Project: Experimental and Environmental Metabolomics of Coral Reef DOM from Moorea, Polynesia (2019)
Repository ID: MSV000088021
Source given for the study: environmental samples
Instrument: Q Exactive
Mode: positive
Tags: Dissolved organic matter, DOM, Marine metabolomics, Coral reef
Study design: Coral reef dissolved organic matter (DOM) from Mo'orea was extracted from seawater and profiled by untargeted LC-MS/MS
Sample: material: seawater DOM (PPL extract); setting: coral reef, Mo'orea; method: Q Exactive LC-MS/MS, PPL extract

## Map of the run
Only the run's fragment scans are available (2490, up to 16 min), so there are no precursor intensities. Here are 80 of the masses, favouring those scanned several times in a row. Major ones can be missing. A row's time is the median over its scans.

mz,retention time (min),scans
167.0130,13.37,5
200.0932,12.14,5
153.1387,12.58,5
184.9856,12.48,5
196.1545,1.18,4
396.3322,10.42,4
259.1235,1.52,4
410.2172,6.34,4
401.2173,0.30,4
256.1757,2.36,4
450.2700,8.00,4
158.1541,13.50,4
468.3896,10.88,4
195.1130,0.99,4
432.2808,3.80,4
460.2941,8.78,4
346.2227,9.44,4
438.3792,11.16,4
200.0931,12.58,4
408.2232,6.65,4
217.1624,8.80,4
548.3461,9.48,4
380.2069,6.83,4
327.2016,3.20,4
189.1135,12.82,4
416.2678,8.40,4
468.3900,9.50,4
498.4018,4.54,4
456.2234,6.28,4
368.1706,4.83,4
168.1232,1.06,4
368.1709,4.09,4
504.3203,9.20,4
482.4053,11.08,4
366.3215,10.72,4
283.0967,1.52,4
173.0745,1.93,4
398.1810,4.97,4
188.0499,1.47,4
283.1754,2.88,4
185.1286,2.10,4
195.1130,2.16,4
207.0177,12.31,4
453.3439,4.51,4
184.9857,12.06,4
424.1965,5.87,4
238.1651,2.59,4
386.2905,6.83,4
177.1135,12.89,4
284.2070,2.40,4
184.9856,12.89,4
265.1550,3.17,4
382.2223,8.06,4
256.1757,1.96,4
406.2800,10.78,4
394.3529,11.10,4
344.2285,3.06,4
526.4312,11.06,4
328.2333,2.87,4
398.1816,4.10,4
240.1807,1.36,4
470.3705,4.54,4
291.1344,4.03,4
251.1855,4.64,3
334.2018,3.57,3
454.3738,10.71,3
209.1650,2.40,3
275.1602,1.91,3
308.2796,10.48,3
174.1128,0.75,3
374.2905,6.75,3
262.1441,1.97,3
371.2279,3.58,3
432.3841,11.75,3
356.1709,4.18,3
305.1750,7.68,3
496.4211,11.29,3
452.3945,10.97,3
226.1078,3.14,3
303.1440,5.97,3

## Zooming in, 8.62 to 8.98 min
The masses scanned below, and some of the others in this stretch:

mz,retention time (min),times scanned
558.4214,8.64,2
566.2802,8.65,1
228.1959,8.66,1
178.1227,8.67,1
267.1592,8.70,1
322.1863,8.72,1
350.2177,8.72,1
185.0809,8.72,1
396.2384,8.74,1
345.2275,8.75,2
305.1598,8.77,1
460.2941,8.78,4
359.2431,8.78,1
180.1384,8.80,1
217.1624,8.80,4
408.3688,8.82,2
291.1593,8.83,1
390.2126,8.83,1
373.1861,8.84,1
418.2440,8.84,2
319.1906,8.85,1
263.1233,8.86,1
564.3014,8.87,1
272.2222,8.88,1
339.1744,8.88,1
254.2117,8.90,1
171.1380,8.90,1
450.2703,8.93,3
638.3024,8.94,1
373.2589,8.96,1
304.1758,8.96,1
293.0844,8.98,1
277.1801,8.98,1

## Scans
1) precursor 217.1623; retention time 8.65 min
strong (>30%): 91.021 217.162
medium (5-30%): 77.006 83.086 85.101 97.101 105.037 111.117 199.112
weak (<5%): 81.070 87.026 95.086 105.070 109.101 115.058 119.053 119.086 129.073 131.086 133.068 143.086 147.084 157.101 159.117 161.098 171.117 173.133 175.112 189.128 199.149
Likely formula C12H24OS ([M+H]+, ion C12H25OS+).
Peak formulas, by exact mass:
- 217.162 precursor
- 147.084 C7H15OS+ (C5H10 lost)
- 133.068 C6H13OS+ (C6H12 lost)
- 119.053 C5H11OS+ (C7H14 lost)
- 111.117 C8H15+
- 109.101 C8H13+
- 105.037 C4H9OS+
- 97.101 C7H13+
- 95.086 C7H11+
- 91.021 C3H7OS+
- 87.026 C4H7S+
- 85.101 C6H13+
- 83.086 C6H11+
- 77.006 C2H5OS+

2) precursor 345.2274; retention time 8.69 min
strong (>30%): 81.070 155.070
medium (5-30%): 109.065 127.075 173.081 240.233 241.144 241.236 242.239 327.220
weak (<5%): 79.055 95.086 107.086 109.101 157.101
Likely formula C18H32O6 ([M+H]+, ion C18H33O6+).
Peak formulas, by exact mass:
- 241.144 C13H21O4+
- 173.081 C8H13O4+
- 155.070 C8H11O3+
- 127.075 C7H11O2+
- 109.065 C7H9O+
- 81.070 C6H9+

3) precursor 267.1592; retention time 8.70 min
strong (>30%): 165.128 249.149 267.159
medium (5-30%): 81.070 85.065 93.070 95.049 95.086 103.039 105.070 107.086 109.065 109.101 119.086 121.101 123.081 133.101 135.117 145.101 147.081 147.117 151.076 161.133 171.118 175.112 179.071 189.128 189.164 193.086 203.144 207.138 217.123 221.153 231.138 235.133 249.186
Ion formula C15H23O4+; adduct and structure open.
Peak formulas, by exact mass:
- 267.159 precursor
- 249.149 C15H21O3+ (H2O lost)
- 235.133 C14H19O3+ (CH4O lost)
- 231.138 C15H19O2+ (2 H2O lost)
- 221.153 C14H21O2+ (CH2O2 lost)
- 217.123 C14H17O2+
- 207.138 C13H19O2+ (C2H4O2 lost)
- 203.144 C14H19O+ (CH2O2 + H2O lost)
- 193.086 C11H13O3+ (C4H10O lost)
- 189.164 C14H21+ (CH2O4 lost)
- 189.128 C13H17O+ (C2H6O3 lost)
- 179.071 C10H11O3+ (C5H12O lost)
- 175.112 C12H15O+ (C3H8O3 lost)
- 171.118 C13H15+
- 165.128 C11H17O+
- 161.133 C12H17+
- 151.076 C9H11O2+
- 147.117 C11H15+
- 147.081 C10H11O+
- 145.101 C11H13+
- 135.117 C10H15+
- 133.101 C10H13+
- 123.081 C8H11O+
- 121.101 C9H13+
- 119.086 C9H11+
- 109.101 C8H13+
- 109.065 C7H9O+
- 107.086 C8H11+
- 105.070 C8H9+
- 103.039 C4H7O3+
- 95.086 C7H11+
- 95.049 C6H7O+
- 93.070 C7H9+
- 85.065 C5H9O+
- 81.070 C6H9+

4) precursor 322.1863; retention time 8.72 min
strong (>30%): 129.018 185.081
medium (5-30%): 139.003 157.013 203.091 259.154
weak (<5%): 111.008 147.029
Tentatively 1,3-Dibutyl citrate, CCCCOC(=O)CC(O)(CC(=O)OCCCC)C(=O)O or a related isomer (C14H24O7, [M+NH4]+). Class: Carboxylic acids and derivatives.
Peak formulas, by exact mass:
- 259.154 C13H23O5+ (CH5NO2 lost)
- 203.091 C9H15O5+
- 157.013 C6H5O5+
- 129.018 C5H5O4+
- 111.008 C5H3O3+
Possible structures for C14H24O7 [M+NH4]+ (probability):
- 1,3-Dibutyl citrate, CCCCOC(=O)CC(O)(CC(=O)OCCCC)C(=O)O: 0.28
- 5-butoxy-3-butoxycarbonyl-3-hydroxy-5-oxopentanoic acid, CCCCOC(=O)CC(O)(CC(=O)O)C(=O)OCCCC: 0.09
- none of these: 0.63

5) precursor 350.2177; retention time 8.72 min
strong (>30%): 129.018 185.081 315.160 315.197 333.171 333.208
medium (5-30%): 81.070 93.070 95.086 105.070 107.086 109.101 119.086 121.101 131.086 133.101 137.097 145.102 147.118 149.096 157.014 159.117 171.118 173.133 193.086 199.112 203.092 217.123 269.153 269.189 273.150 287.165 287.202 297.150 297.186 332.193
Likely formula C16H28O7 ([M+NH4]+, ion C16H32NO7+). This scan alone may not settle the call.
Peak formulas, by exact mass:
- 217.123 C14H17O2+
- 203.092 C9H15O5+
- 185.081 C9H13O4+
- 173.133 C13H17+
- 171.118 C13H15+
- 159.117 C12H15+
- 157.014 C6H5O5+
- 149.096 C10H13O+
- 147.118 C11H15+
- 145.102 C11H13+
- 137.097 C9H13O+
- 133.101 C10H13+
- 131.086 C10H11+
- 129.018 C5H5O4+
- 121.101 C9H13+
- 119.086 C9H11+
- 109.101 C8H13+
- 107.086 C8H11+
- 105.070 C8H9+
- 95.086 C7H11+
- 93.070 C7H9+
- 81.070 C6H9+

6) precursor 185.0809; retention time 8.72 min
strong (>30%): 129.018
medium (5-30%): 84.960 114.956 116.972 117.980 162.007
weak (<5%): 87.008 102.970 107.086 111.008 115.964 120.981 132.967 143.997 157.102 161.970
Likely formula C9H12O4 ([M+H]+, ion C9H13O4+). This scan alone may not settle the call.
Peak formulas, by exact mass:
- 129.018 C5H5O4+ (C4H8 lost)
- 87.008 C3H3O3+ (C6H10O lost)

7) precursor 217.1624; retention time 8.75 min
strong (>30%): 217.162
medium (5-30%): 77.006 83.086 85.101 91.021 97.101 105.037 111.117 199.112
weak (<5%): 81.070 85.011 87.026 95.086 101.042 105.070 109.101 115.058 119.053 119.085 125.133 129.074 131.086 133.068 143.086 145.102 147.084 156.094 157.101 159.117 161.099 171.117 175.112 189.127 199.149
Likely formula C12H24OS ([M+H]+, ion C12H25OS+).
Peak formulas, by exact mass:
- 217.162 precursor
- 161.099 C8H17OS+ (C4H8 lost)
- 147.084 C7H15OS+ (C5H10 lost)
- 133.068 C6H13OS+ (C6H12 lost)
- 129.074 C7H13S+ (C5H12O lost)
- 119.053 C5H11OS+ (C7H14 lost)
- 111.117 C8H15+
- 109.101 C8H13+
- 105.037 C4H9OS+
- 101.042 C5H9S+
- 97.101 C7H13+
- 95.086 C7H11+
- 91.021 C3H7OS+
- 87.026 C4H7S+
- 85.101 C6H13+
- 83.086 C6H11+
- 81.070 C6H9+
- 77.006 C2H5OS+

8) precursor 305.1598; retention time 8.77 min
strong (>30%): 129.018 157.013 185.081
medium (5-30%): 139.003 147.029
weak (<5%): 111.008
Elutes with scan 4, and together they fit one molecule, C14H24O7, as [M+NH4]+ there and [M+H]+ here. Tentatively 1,3-Dibutyl citrate, CCCCOC(=O)CC(O)(CC(=O)OCCCC)C(=O)O or a related isomer (C14H24O7, [M+H]+).
Peak formulas, by exact mass:
- 185.081 C9H13O4+
- 157.013 C6H5O5+
- 147.029 C5H7O5+
- 129.018 C5H5O4+
- 111.008 C5H3O3+

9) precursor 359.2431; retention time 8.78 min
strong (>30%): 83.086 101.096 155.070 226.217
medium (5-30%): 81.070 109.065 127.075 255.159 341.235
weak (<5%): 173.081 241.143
Likely formula C19H34O6 ([M+H]+, ion C19H35O6+).
Peak formulas, by exact mass:
- 255.159 C14H23O4+
- 155.070 C8H11O3+
- 127.075 C7H11O2+
- 109.065 C7H9O+
- 101.096 C6H13O+
- 83.086 C6H11+
- 81.070 C6H9+

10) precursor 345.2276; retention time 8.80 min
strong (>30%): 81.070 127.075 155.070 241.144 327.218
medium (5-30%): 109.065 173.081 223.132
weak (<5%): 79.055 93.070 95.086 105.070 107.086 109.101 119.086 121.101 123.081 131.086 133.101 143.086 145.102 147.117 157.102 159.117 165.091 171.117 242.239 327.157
Likely formula C18H32O6 ([M+H]+, ion C18H33O6+).
Peak formulas, by exact mass:
- 241.144 C13H21O4+
- 173.081 C8H13O4+
- 155.070 C8H11O3+
- 127.075 C7H11O2+
- 109.065 C7H9O+
- 81.070 C6H9+

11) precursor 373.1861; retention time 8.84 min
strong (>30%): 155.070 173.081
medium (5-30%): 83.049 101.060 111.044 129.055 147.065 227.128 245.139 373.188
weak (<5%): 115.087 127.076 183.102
Likely formula C18H28O8 ([M+H]+, ion C18H29O8+).
Peak formulas, by exact mass:
- 373.188 precursor
- 245.139 C12H21O5+
- 227.128 C12H19O4+
- 183.102 C10H15O3+
- 173.081 C8H13O4+
- 155.070 C8H11O3+
- 147.065 C6H11O4+
- 129.055 C6H9O3+
- 111.044 C6H7O2+
- 101.060 C5H9O2+
- 83.049 C5H7O+
Possible structures for C18H28O8 [M+H]+ (probability):
- O=C1CCCCC(=O)OCCOC(=O)CCCCC(=O)OCCCCO1 (in silico): 0.12
- O=C1CCCCC(=O)OCCCCOC(=O)CCC(=O)OCCCCO1 (in silico): 0.03
- none of these: 0.85

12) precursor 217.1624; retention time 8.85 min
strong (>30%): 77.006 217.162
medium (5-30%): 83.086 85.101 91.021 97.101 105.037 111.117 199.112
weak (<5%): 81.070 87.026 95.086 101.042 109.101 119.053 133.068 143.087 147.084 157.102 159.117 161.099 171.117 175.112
Likely formula C12H24OS ([M+H]+, ion C12H25OS+).
Peak formulas, by exact mass:
- 217.162 precursor
- 147.084 C7H15OS+ (C5H10 lost)
- 133.068 C6H13OS+ (C6H12 lost)
- 119.053 C5H11OS+ (C7H14 lost)
- 111.117 C8H15+
- 109.101 C8H13+
- 105.037 C4H9OS+
- 97.101 C7H13+
- 95.086 C7H11+
- 91.021 C3H7OS+
- 87.026 C4H7S+
- 85.101 C6H13+
- 83.086 C6H11+
- 77.006 C2H5OS+

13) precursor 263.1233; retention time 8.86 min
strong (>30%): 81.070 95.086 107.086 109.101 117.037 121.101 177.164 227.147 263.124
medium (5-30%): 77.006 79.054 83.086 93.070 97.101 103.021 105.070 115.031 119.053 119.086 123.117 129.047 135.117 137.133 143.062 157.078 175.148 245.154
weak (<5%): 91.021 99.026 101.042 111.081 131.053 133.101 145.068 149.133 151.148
Tentative composition C13H24ClOS+.
Peak formulas, by exact mass:
- 263.124 precursor
- 227.147 C13H23OS+ (HCl lost)
- 177.164 C13H21+
- 175.148 C13H19+
- 157.078 C9H14Cl+
- 151.148 C11H19+
- 149.133 C11H17+
- 143.062 C8H12Cl+
- 137.133 C10H17+
- 135.117 C10H15+
- 133.101 C10H13+
- 131.053 C6H11OS+
- 129.047 C7H10Cl+
- 123.117 C9H15+
- 121.101 C9H13+
- 119.086 C9H11+
- 119.053 C5H11OS+
- 117.037 C5H9OS+
- 115.031 C6H8Cl+
- 111.081 C7H11O+
- 109.101 C8H13+
- 107.086 C8H11+
- 105.070 C8H9+
- 103.021 C4H7OS+
- 101.042 C5H9S+
- 99.026 C5H7S+
- 97.101 C7H13+
- 95.086 C7H11+
- 93.070 C7H9+
- 91.021 C3H7OS+
- 83.086 C6H11+
- 81.070 C6H9+
- 79.054 C6H7+
- 77.006 C2H5OS+

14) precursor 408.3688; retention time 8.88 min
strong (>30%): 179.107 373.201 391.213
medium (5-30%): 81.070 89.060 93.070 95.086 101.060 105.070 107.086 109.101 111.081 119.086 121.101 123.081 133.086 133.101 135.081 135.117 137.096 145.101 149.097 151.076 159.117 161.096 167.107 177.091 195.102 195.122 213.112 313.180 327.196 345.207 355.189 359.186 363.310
Tentative composition C22H50NO5+. The call may need more than this one scan.

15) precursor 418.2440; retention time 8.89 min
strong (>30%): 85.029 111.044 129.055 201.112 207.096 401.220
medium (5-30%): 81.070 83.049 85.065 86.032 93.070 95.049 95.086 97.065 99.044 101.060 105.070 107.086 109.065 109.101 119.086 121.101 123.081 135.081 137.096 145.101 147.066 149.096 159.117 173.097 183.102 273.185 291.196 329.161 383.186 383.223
Ion formula C20H36NO8+; adduct and structure open.
Peak formulas, by exact mass:
- 291.196 C18H27O3+
- 273.185 C18H25O2+
- 201.112 C10H17O4+
- 183.102 C10H15O3+
- 173.097 C12H13O+
- 159.117 C12H15+
- 149.096 C10H13O+
- 147.066 C6H11O4+
- 145.101 C11H13+
- 137.096 C9H13O+
- 135.081 C9H11O+
- 129.055 C6H9O3+
- 123.081 C8H11O+
- 121.101 C9H13+
- 119.086 C9H11+
- 111.044 C6H7O2+
- 109.101 C8H13+
- 109.065 C7H9O+
- 107.086 C8H11+
- 105.070 C8H9+
- 101.060 C5H9O2+
- 99.044 C5H7O2+
- 97.065 C6H9O+
- 95.086 C7H11+
- 95.049 C6H7O+
- 93.070 C7H9+
- 85.065 C5H9O+
- 85.029 C4H5O2+
- 83.049 C5H7O+
- 81.070 C6H9+

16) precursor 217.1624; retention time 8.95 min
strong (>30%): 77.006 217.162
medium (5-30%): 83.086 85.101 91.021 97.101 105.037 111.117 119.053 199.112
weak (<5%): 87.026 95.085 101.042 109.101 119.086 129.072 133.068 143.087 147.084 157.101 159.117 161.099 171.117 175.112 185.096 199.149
Likely formula C12H24OS ([M+H]+, ion C12H25OS+).
Peak formulas, by exact mass:
- 217.162 precursor
- 161.099 C8H17OS+ (C4H8 lost)
- 147.084 C7H15OS+ (C5H10 lost)
- 133.068 C6H13OS+ (C6H12 lost)
- 119.053 C5H11OS+ (C7H14 lost)
- 111.117 C8H15+
- 109.101 C8H13+
- 105.037 C4H9OS+
- 97.101 C7H13+
- 91.021 C3H7OS+
- 87.026 C4H7S+
- 85.101 C6H13+
- 83.086 C6H11+
- 77.006 C2H5OS+

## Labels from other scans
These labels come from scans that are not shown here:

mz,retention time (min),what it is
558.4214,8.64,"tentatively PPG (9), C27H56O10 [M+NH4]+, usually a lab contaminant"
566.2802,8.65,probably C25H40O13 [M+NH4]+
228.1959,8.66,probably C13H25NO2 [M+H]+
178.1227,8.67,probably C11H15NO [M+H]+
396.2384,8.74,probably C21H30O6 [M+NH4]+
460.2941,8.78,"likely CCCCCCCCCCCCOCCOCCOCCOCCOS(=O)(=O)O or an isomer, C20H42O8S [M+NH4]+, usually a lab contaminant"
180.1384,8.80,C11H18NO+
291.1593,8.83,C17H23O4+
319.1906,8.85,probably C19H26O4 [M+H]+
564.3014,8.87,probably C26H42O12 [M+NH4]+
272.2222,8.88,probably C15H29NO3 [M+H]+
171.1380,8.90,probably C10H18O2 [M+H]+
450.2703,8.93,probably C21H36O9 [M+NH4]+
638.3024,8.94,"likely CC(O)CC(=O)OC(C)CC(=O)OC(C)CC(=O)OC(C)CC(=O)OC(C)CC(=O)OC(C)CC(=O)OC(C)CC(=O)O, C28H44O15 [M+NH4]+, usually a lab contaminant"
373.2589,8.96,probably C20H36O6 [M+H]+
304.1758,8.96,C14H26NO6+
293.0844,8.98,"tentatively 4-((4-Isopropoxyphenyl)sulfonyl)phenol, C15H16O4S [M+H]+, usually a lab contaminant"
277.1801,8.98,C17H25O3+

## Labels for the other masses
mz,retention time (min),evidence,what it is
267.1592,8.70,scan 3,C15H23O4+
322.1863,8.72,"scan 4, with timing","probably [M+NH4]+ of the molecule that gives 305.1598 (tentatively 1,3-Dibutyl citrate or an isomer), usually a lab contaminant"
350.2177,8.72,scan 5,probably C16H28O7 [M+NH4]+
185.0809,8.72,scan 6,probably C9H12O4 [M+H]+
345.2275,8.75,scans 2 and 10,probably C18H32O6 [M+H]+
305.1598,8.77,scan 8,"tentatively 1,3-Dibutyl citrate or an isomer, C14H24O7 [M+H]+, usually a lab contaminant"
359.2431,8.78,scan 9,probably C19H34O6 [M+H]+
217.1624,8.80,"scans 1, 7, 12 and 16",probably C12H24OS [M+H]+
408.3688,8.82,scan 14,tentatively C22H50NO5+
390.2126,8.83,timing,probably [M+NH4]+ of the molecule that gives 373.1861 (C18H28O8)
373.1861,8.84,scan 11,probably C18H28O8 [M+H]+
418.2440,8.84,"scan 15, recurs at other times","C20H36NO8+ (perhaps background, or a peak's tail)"
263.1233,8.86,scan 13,tentatively C13H24ClOS+
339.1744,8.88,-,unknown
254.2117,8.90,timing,probably [M+H-H2O]+ of the molecule that gives 272.2222 (C15H29NO3)

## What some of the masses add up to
- At 8.77 min, 2 masses probably come from one molecule, tentatively 1,3-Dibutyl citrate or an isomer (C14H24O7), usually a lab contaminant: 305.1598 [M+H]+ and 322.1863 [M+NH4]+.
- At 8.84 min, 2 masses probably come from one molecule, C18H28O8: 373.1861 [M+H]+ and 390.2126 [M+NH4]+.
- At 8.88 min, 2 masses probably come from one molecule, C15H29NO3: 272.2222 [M+H]+ and 254.2117 [M+H-H2O]+.